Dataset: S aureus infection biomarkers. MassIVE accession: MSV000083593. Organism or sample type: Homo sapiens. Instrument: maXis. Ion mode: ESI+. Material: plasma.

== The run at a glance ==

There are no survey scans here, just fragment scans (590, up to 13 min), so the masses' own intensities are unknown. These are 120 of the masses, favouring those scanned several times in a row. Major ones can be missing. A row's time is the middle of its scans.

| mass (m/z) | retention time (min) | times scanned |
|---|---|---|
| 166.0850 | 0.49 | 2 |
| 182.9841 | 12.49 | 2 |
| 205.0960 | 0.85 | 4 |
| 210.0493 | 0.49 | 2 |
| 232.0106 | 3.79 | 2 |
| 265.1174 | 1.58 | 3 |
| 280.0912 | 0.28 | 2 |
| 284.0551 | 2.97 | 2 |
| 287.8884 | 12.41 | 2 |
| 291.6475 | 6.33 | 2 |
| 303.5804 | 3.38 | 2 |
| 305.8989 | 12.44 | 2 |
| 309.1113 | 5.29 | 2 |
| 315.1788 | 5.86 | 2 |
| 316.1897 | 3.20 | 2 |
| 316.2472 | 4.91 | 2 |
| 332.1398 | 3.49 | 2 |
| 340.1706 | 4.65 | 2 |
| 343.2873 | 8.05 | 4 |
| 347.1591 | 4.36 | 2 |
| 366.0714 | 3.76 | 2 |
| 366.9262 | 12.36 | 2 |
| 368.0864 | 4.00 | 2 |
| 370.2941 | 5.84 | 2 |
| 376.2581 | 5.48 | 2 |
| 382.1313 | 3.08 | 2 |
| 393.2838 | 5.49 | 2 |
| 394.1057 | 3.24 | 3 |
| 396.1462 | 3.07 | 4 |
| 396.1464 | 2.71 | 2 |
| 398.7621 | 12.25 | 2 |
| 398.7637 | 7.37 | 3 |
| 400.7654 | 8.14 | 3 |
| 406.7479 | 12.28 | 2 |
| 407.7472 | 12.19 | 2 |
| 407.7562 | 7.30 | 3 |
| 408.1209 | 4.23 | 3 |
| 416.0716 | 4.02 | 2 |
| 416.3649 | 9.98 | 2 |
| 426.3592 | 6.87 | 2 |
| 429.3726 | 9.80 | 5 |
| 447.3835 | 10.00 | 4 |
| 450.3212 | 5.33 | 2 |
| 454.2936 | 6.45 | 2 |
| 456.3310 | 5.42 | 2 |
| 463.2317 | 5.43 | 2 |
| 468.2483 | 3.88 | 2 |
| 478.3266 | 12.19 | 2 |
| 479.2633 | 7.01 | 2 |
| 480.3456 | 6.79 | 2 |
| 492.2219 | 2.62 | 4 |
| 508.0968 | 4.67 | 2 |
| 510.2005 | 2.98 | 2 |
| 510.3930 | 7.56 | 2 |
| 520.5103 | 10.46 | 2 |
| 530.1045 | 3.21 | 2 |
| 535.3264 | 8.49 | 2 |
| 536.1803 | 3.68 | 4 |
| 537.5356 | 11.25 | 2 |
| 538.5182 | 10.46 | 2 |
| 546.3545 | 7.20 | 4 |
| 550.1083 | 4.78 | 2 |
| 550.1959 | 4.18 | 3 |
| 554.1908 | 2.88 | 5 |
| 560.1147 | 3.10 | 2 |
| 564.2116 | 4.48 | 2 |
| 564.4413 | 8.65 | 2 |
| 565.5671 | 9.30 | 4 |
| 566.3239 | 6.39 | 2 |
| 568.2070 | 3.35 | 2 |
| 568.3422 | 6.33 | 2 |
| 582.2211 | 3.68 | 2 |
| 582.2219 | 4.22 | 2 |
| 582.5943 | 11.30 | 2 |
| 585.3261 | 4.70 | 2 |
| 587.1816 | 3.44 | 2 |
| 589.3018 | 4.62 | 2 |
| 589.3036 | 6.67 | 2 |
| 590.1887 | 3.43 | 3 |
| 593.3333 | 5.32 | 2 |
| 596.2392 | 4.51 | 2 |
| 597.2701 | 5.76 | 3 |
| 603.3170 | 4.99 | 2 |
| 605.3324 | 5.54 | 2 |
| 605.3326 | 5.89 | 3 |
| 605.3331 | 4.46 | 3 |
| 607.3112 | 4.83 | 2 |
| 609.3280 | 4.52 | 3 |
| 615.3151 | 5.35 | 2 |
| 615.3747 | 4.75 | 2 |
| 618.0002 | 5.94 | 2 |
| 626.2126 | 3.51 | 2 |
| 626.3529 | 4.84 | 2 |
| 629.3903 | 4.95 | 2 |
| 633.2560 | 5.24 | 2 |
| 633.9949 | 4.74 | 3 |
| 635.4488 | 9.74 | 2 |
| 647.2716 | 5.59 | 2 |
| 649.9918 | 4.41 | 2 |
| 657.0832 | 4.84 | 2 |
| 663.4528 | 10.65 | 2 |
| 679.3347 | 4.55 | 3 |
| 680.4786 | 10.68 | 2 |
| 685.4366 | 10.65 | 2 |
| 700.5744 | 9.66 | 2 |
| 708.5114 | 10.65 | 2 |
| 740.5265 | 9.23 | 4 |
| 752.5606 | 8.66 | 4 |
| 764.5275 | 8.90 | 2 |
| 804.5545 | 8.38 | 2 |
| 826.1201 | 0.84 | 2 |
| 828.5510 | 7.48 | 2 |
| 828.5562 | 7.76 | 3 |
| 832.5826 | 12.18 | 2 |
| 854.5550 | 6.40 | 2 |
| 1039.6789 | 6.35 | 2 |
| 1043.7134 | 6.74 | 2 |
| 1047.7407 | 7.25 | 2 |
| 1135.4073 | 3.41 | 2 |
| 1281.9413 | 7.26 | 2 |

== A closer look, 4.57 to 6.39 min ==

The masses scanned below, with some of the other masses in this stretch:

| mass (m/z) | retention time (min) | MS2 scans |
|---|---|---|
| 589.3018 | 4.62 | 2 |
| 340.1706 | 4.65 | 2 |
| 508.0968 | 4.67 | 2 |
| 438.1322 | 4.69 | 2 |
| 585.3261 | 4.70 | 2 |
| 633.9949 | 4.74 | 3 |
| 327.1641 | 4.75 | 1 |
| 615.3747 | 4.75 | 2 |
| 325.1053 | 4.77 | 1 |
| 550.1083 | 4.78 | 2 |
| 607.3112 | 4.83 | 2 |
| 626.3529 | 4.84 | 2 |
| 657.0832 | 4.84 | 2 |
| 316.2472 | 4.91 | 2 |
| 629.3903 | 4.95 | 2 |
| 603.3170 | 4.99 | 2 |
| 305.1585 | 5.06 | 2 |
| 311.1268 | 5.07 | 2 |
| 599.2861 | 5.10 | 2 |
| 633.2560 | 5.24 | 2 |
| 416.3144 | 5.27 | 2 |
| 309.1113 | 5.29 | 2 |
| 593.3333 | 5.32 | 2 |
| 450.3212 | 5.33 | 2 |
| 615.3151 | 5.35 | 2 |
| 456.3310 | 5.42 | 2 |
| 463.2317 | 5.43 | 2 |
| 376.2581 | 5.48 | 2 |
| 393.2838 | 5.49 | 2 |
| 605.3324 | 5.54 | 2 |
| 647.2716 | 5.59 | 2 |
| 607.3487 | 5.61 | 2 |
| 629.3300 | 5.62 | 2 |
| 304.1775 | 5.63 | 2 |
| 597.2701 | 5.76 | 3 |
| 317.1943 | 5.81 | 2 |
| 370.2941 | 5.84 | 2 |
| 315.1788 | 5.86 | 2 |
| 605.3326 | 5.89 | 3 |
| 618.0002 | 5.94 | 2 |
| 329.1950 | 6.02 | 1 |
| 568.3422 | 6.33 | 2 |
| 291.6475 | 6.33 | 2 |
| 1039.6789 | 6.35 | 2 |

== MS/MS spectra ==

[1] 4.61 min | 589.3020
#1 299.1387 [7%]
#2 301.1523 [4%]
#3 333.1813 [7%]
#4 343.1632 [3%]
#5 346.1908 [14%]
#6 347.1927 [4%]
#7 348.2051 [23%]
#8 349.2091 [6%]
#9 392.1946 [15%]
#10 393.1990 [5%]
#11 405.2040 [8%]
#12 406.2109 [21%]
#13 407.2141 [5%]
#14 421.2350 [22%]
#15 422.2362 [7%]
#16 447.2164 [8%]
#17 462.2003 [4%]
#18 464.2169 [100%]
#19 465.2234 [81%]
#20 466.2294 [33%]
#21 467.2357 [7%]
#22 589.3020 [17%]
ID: Ion C33H41N4O6+, likely [M+H]+ of C33H40N4O6; structure open. Estimated probability 0.87. Class: Tetrapyrroles and derivatives.
Possible structures for C33H40N4O6 [M+H]+ (probability): CC=C1C(=CC2=NC(=Cc3[nH]c(CC4NC(=O)C(CC)=C4C)c(C)c3CCC(=O)O)C(CCC(=O)O)=C2C)NC(=O)C1C (in silico): 0.13; something else: 0.87
Peak assignments: 346.1908: C22H24N3O+; 348.2051: C22H26N3O+; 465.2234: C28H33O6+ (C5H8N4 lost); 589.3020: C33H41N4O6+ (precursor)

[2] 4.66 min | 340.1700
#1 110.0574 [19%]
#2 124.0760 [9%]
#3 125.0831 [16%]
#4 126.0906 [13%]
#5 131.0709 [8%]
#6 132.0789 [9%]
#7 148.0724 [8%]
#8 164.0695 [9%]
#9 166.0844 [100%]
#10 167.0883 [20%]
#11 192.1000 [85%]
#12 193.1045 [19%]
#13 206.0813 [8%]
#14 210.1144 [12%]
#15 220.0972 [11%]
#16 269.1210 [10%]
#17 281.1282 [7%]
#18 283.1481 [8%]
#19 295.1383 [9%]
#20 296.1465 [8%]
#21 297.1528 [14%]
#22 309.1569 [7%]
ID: Ranked ion formulas (unconfirmed): C16H26N3O3S+, score 0.13. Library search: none.

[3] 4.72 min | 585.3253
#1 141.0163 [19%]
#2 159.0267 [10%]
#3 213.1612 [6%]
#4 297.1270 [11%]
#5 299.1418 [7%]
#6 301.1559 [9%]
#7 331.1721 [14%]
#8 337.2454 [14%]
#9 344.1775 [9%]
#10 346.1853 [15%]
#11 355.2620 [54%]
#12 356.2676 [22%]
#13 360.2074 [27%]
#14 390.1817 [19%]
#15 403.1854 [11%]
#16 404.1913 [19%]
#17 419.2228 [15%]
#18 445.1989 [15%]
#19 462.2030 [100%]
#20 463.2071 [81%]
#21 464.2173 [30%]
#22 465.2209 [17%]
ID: The ion is C30H49O11+. A better scan would help confirm this.

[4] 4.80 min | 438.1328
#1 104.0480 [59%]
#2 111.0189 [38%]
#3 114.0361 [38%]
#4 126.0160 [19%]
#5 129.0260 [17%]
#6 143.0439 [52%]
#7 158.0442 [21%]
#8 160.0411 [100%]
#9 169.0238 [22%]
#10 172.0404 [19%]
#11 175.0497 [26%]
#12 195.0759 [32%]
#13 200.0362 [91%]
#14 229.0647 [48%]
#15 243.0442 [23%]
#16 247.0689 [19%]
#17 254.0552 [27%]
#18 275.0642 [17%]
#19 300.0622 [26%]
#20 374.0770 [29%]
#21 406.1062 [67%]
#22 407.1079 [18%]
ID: Ion C19H24N3O7S+, likely [M+H]+ of C19H23N3O7S; structure open. Estimated probability 0.89.
Peak assignments: 104.0480: C7H6N+; 111.0189: C4H3N2O2+; 114.0361: C5H8NS+; 143.0439: C5H7N2O3+; 158.0442: C6H8NO4+; 160.0411: C6H10NO2S+; 169.0238: C6H5N2O4+; 175.0497: C9H7N2O2+; 195.0759: C9H11N2O3+; 200.0362: C8H10NO3S+; 247.0689: C12H11N2O4+ (C7H13NO3S lost); 374.0770: C17H16N3O5S+; 406.1062: C18H20N3O6S+ (CH4O lost)

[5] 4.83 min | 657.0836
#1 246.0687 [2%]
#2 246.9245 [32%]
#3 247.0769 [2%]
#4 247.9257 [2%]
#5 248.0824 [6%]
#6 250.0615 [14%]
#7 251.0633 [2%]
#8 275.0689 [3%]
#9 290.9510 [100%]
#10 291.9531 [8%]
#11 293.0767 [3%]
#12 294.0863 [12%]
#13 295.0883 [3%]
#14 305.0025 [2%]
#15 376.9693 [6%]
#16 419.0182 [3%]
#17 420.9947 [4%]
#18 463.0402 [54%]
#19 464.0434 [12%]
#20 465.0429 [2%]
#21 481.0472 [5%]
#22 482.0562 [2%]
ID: Ranked ion formulas (unconfirmed): C26H26O18P+, score 0.14. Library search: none.

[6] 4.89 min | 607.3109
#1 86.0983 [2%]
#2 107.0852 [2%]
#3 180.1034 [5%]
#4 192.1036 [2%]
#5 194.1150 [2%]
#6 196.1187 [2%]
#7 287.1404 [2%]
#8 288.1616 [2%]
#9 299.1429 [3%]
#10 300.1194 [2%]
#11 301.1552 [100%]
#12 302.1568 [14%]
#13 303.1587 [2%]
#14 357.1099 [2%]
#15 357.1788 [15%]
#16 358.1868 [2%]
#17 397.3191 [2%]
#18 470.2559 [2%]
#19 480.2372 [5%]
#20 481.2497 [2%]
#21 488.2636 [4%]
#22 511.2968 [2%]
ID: Ion C33H43N4O7+, likely [M+H]+ of C33H42N4O7; structure open. Estimated probability 0.78. Class: Tetrapyrroles and derivatives.
Possible structures for C33H42N4O7 [M+H]+ (probability): C=CC1=C(C)C(Cc2[nH]c(Cc3[nH]c(C=C4NC(=O)C(C)C4CCO)c(C)c3CCC(=O)O)c(CCC(=O)O)c2C)NC1=O: 0.08; CC=C1C(=O)NC(Cc2[nH]c(Cc3[nH]c(C=C4NC(=O)C(C)C4CC)c(C)c3CCC(=O)O)c(CCC(=O)O)c2C)C1=CO: 0.05; C=CC1=C(C)C(Cc2[nH]c(Cc3[nH]c(CC4NC(=O)C(C)=C4C(C)O)c(C)c3CCC(=O)O)c(CCC(=O)O)c2C)NC1=O (in silico): 0.03; something else: 0.84
Peak assignments: 480.2372: C28H34NO6+ (C5H9N3O lost); 488.2636: C27H38NO7+ (C6H5N3 lost)

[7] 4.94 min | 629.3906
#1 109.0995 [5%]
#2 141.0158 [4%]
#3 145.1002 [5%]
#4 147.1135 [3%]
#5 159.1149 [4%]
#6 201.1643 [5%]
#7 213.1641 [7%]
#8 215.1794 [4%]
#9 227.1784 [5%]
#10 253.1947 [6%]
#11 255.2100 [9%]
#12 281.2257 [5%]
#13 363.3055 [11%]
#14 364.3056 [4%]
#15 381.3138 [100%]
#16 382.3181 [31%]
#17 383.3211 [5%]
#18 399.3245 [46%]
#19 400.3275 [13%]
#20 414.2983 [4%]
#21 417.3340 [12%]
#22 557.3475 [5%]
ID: Ion C33H57O11+, likely [M+H]+ of C33H56O11; structure open. Much of the strong signal is not assigned to this ion.

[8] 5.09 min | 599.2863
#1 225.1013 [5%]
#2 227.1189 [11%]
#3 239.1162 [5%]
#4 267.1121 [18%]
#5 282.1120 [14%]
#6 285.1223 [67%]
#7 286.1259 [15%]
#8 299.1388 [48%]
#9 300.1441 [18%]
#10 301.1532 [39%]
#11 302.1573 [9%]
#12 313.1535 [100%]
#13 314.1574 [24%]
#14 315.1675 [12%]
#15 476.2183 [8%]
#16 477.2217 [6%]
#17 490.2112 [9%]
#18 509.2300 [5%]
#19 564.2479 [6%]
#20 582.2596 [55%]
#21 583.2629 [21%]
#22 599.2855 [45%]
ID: [M+H]+ of C34H38N4O6; a weak lead is C=CC1=C(C)C(=Cc2[nH]c(Cc3[nH]c(C=C4NC(=O)C(C)=C4C=C)c(C)c3CCC(=O)O)c(CCC(=O)OC)c2C)NC1=O or something close to it. Estimated probability 0.51. Class: Tetrapyrroles and derivatives.
Possible structures for C34H38N4O6 [M+H]+ (probability): C=CC1=C(C)C(=Cc2[nH]c(Cc3[nH]c(C=C4NC(=O)C(C)=C4C=C)c(C)c3CCC(=O)O)c(CCC(=O)OC)c2C)NC1=O: 0.10; C=CC1=C(C)C(=O)NC1=Cc1[nH]c(Cc2[nH]c(C=C3NC(=O)C(C)=C3C=C)c(C)c2CCC(=O)OC)c(CCC(=O)O)c1C: 0.04; something else: 0.86
Peak assignments: 225.1013: C14H13N2O+; 227.1189: C14H15N2O+; 239.1162: C15H15N2O+; 267.1121: C16H15N2O2+; 282.1120: C17H16NO3+; 285.1223: C16H17N2O3+; 301.1532: C17H21N2O3+; 490.2112: C31H28N3O3+; 564.2479: C34H34N3O5+ (H2O + NH3 lost); 582.2596: C34H36N3O6+ (NH3 lost); 599.2855: C34H39N4O6+ (precursor)

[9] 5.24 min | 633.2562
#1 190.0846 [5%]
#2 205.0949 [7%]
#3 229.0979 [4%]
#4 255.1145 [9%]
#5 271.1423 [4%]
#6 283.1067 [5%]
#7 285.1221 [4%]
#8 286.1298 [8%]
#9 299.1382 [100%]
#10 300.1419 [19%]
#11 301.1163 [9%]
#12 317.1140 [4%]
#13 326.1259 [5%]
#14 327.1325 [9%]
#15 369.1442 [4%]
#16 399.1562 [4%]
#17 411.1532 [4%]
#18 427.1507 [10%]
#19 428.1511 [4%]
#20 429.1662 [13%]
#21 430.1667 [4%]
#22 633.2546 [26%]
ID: Best ion formula, uncertain: C33H37N4O9+. Estimated probability 0.66.
Peak assignments: 190.0846: C11H12NO2+; 205.0949: C11H13N2O2+; 283.1067: C16H15N2O3+; 326.1259: C21H16N3O+; 633.2546: C33H37N4O9+ (precursor)

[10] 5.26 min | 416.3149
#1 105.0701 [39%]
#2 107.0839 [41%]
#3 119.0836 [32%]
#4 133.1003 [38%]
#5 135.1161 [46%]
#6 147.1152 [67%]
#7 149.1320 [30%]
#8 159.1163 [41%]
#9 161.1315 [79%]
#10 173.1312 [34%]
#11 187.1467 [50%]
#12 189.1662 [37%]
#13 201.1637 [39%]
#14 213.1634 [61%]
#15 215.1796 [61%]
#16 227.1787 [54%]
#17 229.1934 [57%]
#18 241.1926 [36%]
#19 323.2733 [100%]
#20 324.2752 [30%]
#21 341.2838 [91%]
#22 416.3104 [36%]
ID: [M+H-H2O]+ of C26H43NO4; probably Glycolithocholic acid, CC(CCC(=O)NCC(=O)O)C1CCC2C3CCC4CC(O)CCC4(C)C3CCC12C or a near isomer. Estimated probability 0.88. Class: Steroids and steroid derivatives.
Possible structures (probability): Glycolithocholic acid, CC(CCC(=O)NCC(=O)O)C1CCC2C3CCC4CC(O)CCC4(C)C3CCC12C as [M+H-H2O]+: 0.31; CC(CCC(=O)NCC(=O)O)C1CCC2C3CCC4CC=CCC4(C)C3CCC12C as [M+H]+ (in silico): 0.03; something else: 0.66
Peak assignments: 105.0701: C8H9+; 107.0839: C8H11+; 119.0836: C9H11+; 133.1003: C10H13+; 135.1161: C10H15+; 147.1152: C11H15+; 149.1320: C11H17+; 159.1163: C12H15+; 161.1315: C12H17+; 173.1312: C13H17+; 187.1467: C14H19+; 201.1637: C15H21+; 213.1634: C16H21+; 215.1796: C16H23+; 227.1787: C17H23+ (C9H19NO3 lost); 229.1934: C17H25+ (C9H17NO3 lost); 241.1926: C18H25+ (C8H17NO3 lost); 323.2733: C24H35+ (C2H7NO3 lost); 341.2838: C24H37O+ (C2H5NO2 lost); 416.3104: C26H42NO3+ (precursor)

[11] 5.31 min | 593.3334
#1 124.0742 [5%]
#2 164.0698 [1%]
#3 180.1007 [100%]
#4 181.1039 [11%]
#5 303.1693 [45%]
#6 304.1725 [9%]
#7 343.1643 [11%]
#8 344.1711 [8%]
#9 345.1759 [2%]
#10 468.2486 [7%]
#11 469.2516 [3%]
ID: [M+H]+ of C33H44N4O6; best candidate, uncertain: Urobilinogen, CCC1=C(C)C(Cc2[nH]c(Cc3[nH]c(CC4NC(=O)C(C)=C4CC)c(C)c3CCC(=O)O)c(CCC(=O)O)c2C)NC1=O. Estimated probability 0.65. Class: Tetrapyrroles and derivatives.
Possible structures for C33H44N4O6 [M+H]+ (probability): Urobilinogen, CCC1=C(C)C(Cc2[nH]c(Cc3[nH]c(CC4NC(=O)C(C)=C4CC)c(C)c3CCC(=O)O)c(CCC(=O)O)c2C)NC1=O: 0.65; CCC1=C(C)C(Cc2[nH]c(Cc3[nH]c(CC4NC(=O)C(CC)=C4C)c(C)c3CCC(=O)O)c(CCC(=O)O)c2C)NC1=O: 0.06; something else: 0.29
Peak assignments: 124.0742: C7H10NO+; 180.1007: C10H14NO2+

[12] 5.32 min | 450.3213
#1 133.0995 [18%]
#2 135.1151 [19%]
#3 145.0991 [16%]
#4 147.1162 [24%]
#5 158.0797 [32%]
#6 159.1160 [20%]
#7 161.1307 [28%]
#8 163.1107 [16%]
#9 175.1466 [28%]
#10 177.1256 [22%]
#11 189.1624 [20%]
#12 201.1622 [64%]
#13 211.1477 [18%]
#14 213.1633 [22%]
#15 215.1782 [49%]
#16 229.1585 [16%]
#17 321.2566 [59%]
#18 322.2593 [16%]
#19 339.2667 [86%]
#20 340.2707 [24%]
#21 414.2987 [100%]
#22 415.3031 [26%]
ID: [M+H]+ of C26H43NO5, probably Glycoursodeoxycholic acid, CC(CCC(=O)NCC(=O)O)C1CCC2C3C(O)CC4CC(O)CCC4(C)C3CCC12C. Estimated probability 0.83. Class: Steroids and steroid derivatives.
Possible structures for C26H43NO5 [M+H]+ (probability): Glycoursodeoxycholic acid, CC(CCC(=O)NCC(=O)O)C1CCC2C3C(O)CC4CC(O)CCC4(C)C3CCC12C: 0.83; glycodeoxycholic acid, CC(CCC(=O)NCC(=O)O)C1CCC2C3CCC4CC(O)CCC4(C)C3CC(O)C12C: 0.03; something else: 0.14
Peak assignments: 133.0995: C10H13+; 135.1151: C10H15+; 145.0991: C11H13+; 147.1162: C11H15+; 158.0797: C7H12NO3+ from *C(C)CCC(=O)NCC(=O)O; 159.1160: C12H15+; 161.1307: C12H17+; 163.1107: C11H15O+; 175.1466: C13H19+; 177.1256: C12H17O+; 189.1624: C14H21+; 201.1622: C15H21+; 211.1477: C16H19+; 213.1633: C16H21+; 215.1782: C16H23+; 229.1585: C16H21O+; 321.2566: C24H33+; 339.2667: C24H35O+; 414.2987: C26H40NO3+ (2 H2O lost)

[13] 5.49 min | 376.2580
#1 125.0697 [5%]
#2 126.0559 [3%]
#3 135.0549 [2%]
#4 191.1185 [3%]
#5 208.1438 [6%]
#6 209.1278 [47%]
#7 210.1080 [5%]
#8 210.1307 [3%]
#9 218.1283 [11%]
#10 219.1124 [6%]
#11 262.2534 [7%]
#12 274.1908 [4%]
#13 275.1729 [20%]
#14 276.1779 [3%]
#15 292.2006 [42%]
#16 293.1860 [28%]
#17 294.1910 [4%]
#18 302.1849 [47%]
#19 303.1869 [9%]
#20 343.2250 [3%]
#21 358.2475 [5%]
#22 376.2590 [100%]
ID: [M+H]+ of C21H33N3O3, probably CC(C)(C)C(=O)Nc1cc(NC(=O)C(C)(C)C)cc(NC(=O)C(C)(C)C)c1. Estimated probability 0.70. Class: Benzene and substituted derivatives.
Possible structures for C21H33N3O3 [M+H]+ (probability): CC(C)(C)C(=O)Nc1cc(NC(=O)C(C)(C)C)cc(NC(=O)C(C)(C)C)c1: 0.70; something else: 0.30
Peak assignments: 125.0697: C6H9N2O+; 126.0559: C6H8NO2+; 191.1185: C11H15N2O+ (C10H19NO2 lost); 208.1438: C11H18N3O+ (C10H16O2 lost); 209.1278: C11H17N2O2+ (C10H17NO lost); 218.1283: C12H16N3O+ (C9H18O2 lost); 219.1124: C12H15N2O2+ (C9H19NO lost); 262.2534: C18H32N+ (C3H2N2O3 lost); 274.1908: C16H24N3O+ (C5H10O2 lost); 275.1729: C16H23N2O2+ from *c1cc(NC(=O)C(C)(C)C)cc(NC(=O)C(C)(C)C)c1; 292.2006: C16H26N3O2+ from *Nc1cc(NC(=O)C(C)(C)C)cc(NC(=O)C(C)(C)C)c1; 302.1849: C17H24N3O2+ (C4H10O lost); 358.2475: C21H32N3O2+ (H2O lost); 376.2590: C21H34N3O3+ (precursor)

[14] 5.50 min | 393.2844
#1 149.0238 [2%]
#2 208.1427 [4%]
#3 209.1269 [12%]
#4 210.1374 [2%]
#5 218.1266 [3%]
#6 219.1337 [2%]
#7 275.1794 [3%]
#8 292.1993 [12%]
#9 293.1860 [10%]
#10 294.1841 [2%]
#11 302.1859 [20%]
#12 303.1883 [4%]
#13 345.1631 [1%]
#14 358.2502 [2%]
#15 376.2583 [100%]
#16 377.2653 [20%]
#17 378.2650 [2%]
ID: Elutes with scan 13, and the two masses fit one molecule, C21H33N3O3, as [M+H]+ there and [M+NH4]+ here. [M+NH4]+ of C21H33N3O3; best candidate, uncertain: CC(C)(C)C(=O)Nc1cc(NC(=O)C(C)(C)C)cc(NC(=O)C(C)(C)C)c1. Estimated probability 0.67. Class: Benzene and substituted derivatives.
Possible structures for C21H33N3O3 [M+NH4]+ (probability): CC(C)(C)C(=O)Nc1cc(NC(=O)C(C)(C)C)cc(NC(=O)C(C)(C)C)c1: 0.67; N-[3,5-bis(2-methylbutanoylamino)phenyl]-2-methylbutanamide, CCC(C)C(=O)Nc1cc(NC(=O)C(C)CC)cc(NC(=O)C(C)CC)c1: 0.05; something else: 0.28
Peak assignments: 209.1269: C11H17N2O2+ (C10H20N2O lost); 292.1993: C16H26N3O2+ (C5H11NO lost); 293.1860: C16H25N2O3+ (C5H12N2 lost); 376.2583: C21H34N3O3+ (NH3 lost)

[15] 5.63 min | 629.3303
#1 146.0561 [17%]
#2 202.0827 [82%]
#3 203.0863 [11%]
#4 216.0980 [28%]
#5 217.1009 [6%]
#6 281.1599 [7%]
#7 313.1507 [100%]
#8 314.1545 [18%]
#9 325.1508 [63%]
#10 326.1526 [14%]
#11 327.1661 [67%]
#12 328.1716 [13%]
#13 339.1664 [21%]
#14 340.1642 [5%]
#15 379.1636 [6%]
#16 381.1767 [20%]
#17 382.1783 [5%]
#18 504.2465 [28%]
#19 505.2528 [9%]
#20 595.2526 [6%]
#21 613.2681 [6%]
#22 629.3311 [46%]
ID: Ion C34H46N4NaO6+, likely [M+Na]+ of C34H46N4O6; structure open. Estimated probability 0.76. Class: Tetrapyrroles and derivatives.
Possible structures for C34H46N4O6 [M+Na]+ (probability): CCC1=C(C)C(C(C)c2[nH]c(Cc3[nH]c(CC4NC(=O)C(C)=C4CC)c(C)c3CCC(=O)O)c(CCC(=O)O)c2C)NC1=O: 0.16; something else: 0.84

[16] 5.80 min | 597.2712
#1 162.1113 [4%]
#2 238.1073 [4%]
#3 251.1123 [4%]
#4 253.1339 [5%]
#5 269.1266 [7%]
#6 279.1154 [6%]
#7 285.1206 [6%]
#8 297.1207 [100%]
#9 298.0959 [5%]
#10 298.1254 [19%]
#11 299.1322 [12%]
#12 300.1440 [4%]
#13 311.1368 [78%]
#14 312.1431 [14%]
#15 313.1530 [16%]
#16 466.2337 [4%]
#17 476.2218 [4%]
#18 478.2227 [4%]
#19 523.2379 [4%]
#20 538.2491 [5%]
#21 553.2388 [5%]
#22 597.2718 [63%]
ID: Ion C34H37N4O6+, likely [M+H]+ of C34H36N4O6; structure open. Estimated probability 0.88.
Possible structures for C34H36N4O6 [M+H]+ (probability): C=CC1=C(C)C(C=c2[nH]c(=Cc3[nH]c(C=C4NC(=O)C(C)=C4C=C)c(C)c3CCC(=O)O)c(CCC(=O)OC)c2C)=NC1=O (in silico): 0.05; C=CC1=C(C)C(C=c2[nH]c(=Cc3[nH]c(C=C4NC(=O)C(C)=C4C=C)c(C)c3CCC(=O)OC)c(CCC(=O)O)c2C)=NC1=O (in silico): 0.05; something else: 0.90
Peak assignments: 162.1113: C7H16NO3+; 251.1123: C11H15N4O3+; 253.1339: C16H17N2O+; 269.1266: C16H17N2O2+; 279.1154: C22H15+; 298.0959: C19H12N3O+; 299.1322: C12H19N4O5+; 300.1440: C14H22NO6+; 313.1530: C18H21N2O3+; 476.2218: C32H30NO3+ (C2H7N3O3 lost); 553.2388: C32H33N4O5+ (C2H4O lost); 597.2718: C34H37N4O6+ (precursor)

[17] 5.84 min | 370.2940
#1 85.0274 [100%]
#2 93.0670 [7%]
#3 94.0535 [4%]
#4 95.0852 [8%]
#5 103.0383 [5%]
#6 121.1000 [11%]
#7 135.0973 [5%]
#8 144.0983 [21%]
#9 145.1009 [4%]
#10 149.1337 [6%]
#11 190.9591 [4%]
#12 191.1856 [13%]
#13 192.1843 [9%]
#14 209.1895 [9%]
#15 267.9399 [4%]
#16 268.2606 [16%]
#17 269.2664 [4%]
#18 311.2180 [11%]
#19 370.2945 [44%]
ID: A weak lead: CAR 14:1, C21H40NO4, [M]+. Estimated probability 0.55.
Peak assignments: 85.0274: C4H5O2+; 95.0852: C7H11+; 103.0383: C4H7O3+; 121.1000: C9H13+; 149.1337: C11H17+; 209.1895: C14H25O+ (C7H15NO3 lost); 268.2606: C17H34NO+ (C4H6O3 lost); 311.2180: C18H31O4+ (C3H9N lost); 370.2945: C21H40NO4+ (precursor)

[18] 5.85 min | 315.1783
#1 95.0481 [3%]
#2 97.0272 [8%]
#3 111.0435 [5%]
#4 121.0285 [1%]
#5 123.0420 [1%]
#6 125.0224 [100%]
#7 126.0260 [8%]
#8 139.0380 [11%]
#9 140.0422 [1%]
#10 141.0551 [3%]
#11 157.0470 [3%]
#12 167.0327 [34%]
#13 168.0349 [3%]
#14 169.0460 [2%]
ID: Best ion formula, uncertain: C16H27O6+. Estimated probability 0.59.
Peak assignments: 97.0272: C5H5O2+; 111.0435: C6H7O2+; 125.0224: C6H5O3+ (C10H22O3 lost); 139.0380: C7H7O3+ (C9H20O3 lost); 167.0327: C8H7O4+

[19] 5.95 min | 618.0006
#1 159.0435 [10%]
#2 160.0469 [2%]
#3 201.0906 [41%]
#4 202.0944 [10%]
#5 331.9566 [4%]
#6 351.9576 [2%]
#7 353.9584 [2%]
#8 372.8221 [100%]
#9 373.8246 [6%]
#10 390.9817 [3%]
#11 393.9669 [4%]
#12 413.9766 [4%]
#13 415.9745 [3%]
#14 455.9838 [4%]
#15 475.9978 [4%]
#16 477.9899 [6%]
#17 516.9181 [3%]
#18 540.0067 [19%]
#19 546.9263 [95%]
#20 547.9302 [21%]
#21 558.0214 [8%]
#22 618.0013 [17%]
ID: Reads as inorganic or metal-containing ion. Estimated probability 0.80.

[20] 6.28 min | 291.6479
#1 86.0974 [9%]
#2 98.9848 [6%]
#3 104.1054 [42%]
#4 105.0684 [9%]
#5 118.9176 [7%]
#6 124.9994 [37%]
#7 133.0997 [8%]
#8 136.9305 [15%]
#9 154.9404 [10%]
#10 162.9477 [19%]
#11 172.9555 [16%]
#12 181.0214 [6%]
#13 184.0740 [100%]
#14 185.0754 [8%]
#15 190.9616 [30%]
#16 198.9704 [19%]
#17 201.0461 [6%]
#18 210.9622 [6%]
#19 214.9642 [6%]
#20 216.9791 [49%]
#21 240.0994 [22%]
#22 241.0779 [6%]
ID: Low-mass fragments fit 86.0974 C5H12N+. Formula: undetermined. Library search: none.

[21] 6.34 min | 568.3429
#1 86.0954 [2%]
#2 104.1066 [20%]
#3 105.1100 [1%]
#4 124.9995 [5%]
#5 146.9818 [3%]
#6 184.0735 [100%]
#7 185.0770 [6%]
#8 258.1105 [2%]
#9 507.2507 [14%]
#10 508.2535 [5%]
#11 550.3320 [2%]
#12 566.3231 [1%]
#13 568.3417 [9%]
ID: Likely the lipid LPC 22:6 (C30H50NO7P, [M+H]+). Estimated probability 0.86.
Peak assignments: 104.1066: C5H14NO+; 124.9995: C2H6O4P+; 568.3417: C30H51NO7P+ (precursor)

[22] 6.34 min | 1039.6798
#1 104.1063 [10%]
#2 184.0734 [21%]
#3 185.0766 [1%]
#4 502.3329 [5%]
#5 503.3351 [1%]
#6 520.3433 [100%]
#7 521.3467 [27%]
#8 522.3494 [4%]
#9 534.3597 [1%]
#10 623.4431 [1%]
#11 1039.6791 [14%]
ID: Best ion formula, uncertain: C52H101N2O14P2+. Much of the strong signal is not assigned to this ion.

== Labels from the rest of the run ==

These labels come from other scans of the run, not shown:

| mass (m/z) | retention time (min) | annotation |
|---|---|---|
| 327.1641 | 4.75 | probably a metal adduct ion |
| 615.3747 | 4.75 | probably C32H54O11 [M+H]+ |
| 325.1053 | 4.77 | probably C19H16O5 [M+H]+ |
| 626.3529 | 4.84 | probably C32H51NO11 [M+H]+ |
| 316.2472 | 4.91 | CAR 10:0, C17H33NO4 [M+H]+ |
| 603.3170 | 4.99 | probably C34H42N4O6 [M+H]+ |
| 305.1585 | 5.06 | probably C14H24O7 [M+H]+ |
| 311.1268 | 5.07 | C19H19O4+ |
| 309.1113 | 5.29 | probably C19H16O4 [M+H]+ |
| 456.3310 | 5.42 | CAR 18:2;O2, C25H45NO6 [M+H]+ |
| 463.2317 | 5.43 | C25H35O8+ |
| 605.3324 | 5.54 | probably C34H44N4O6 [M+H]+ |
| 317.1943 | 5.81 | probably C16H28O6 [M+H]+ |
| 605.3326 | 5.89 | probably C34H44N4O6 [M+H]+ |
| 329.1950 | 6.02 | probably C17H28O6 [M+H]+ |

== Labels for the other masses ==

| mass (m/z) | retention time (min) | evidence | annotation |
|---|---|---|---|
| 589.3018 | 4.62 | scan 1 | probably C33H40N4O6 [M+H]+ |
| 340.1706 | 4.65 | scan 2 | unknown |
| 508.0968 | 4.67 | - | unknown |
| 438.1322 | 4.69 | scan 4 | probably C19H23N3O7S [M+H]+ |
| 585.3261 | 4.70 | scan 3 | probably C30H49O11+ |
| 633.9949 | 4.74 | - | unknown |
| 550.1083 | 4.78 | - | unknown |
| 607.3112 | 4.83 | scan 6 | probably C33H42N4O7 [M+H]+ |
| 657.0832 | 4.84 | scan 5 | unknown |
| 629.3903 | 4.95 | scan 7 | probably C33H56O11 [M+H]+ (the spectrum may be mixed) |
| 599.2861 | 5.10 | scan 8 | tentatively C=CC1=C(C)C(=Cc2[nH]c(Cc3[nH]c(C=C4NC(=O)C(C)=C4C=C)c(C)c3CCC(=O)O)c(CCC(=O)OC)c2C)NC1=O or an isomer, C34H38N4O6 [M+H]+ |
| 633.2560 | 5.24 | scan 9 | tentatively C33H37N4O9+ |
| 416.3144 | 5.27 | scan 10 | likely Glycolithocholic acid or an isomer, C26H43NO4 [M+H-H2O]+ |
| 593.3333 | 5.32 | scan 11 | tentatively Urobilinogen, C33H44N4O6 [M+H]+ |
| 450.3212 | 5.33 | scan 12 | likely Glycoursodeoxycholic acid, C26H43NO5 [M+H]+ |
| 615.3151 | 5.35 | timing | probably [M+Na]+ of the molecule that gives 593.3333 (tentatively Urobilinogen) |
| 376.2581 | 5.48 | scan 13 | likely CC(C)(C)C(=O)Nc1cc(NC(=O)C(C)(C)C)cc(NC(=O)C(C)(C)C)c1, C21H33N3O3 [M+H]+, usually a lab contaminant |
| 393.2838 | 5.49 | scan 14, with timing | probably [M+NH4]+ of the molecule that gives 376.2581 (C21H33N3O3), usually a lab contaminant |
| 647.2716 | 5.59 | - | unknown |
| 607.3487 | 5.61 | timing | probably [M+H]+ of the molecule that gives 629.3300 (C34H46N4O6) |
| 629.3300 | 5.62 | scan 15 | probably C34H46N4O6 [M+Na]+ |
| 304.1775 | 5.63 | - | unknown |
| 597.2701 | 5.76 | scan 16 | probably C34H36N4O6 [M+H]+ |
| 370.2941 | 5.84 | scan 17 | tentatively CAR 14:1, C21H40NO4 [M]+ |
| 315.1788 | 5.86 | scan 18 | tentatively C16H27O6+ |
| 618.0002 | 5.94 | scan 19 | probably an inorganic or metal-containing ion |
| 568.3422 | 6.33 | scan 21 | likely LPC 22:6, C30H50NO7P [M+H]+ |
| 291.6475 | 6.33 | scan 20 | unknown |
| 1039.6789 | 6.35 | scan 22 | tentatively C52H101N2O14P2+ (the spectrum may be mixed) |

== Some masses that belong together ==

- At 5.32 min, 2 masses probably come from one molecule, tentatively Urobilinogen (C33H44N4O6): 593.3333 [M+H]+ and 615.3151 [M+Na]+.
- At 5.48 min, 2 masses probably come from one molecule, likely CC(C)(C)C(=O)Nc1cc(NC(=O)C(C)(C)C)cc(NC(=O)C(C)(C)C)c1 (C21H33N3O3), usually a lab contaminant: 376.2581 [M+H]+ and 393.2838 [M+NH4]+.
- At 5.62 min, 2 masses probably come from one molecule, C34H46N4O6: 629.3300 [M+Na]+ and 607.3487 [M+H]+.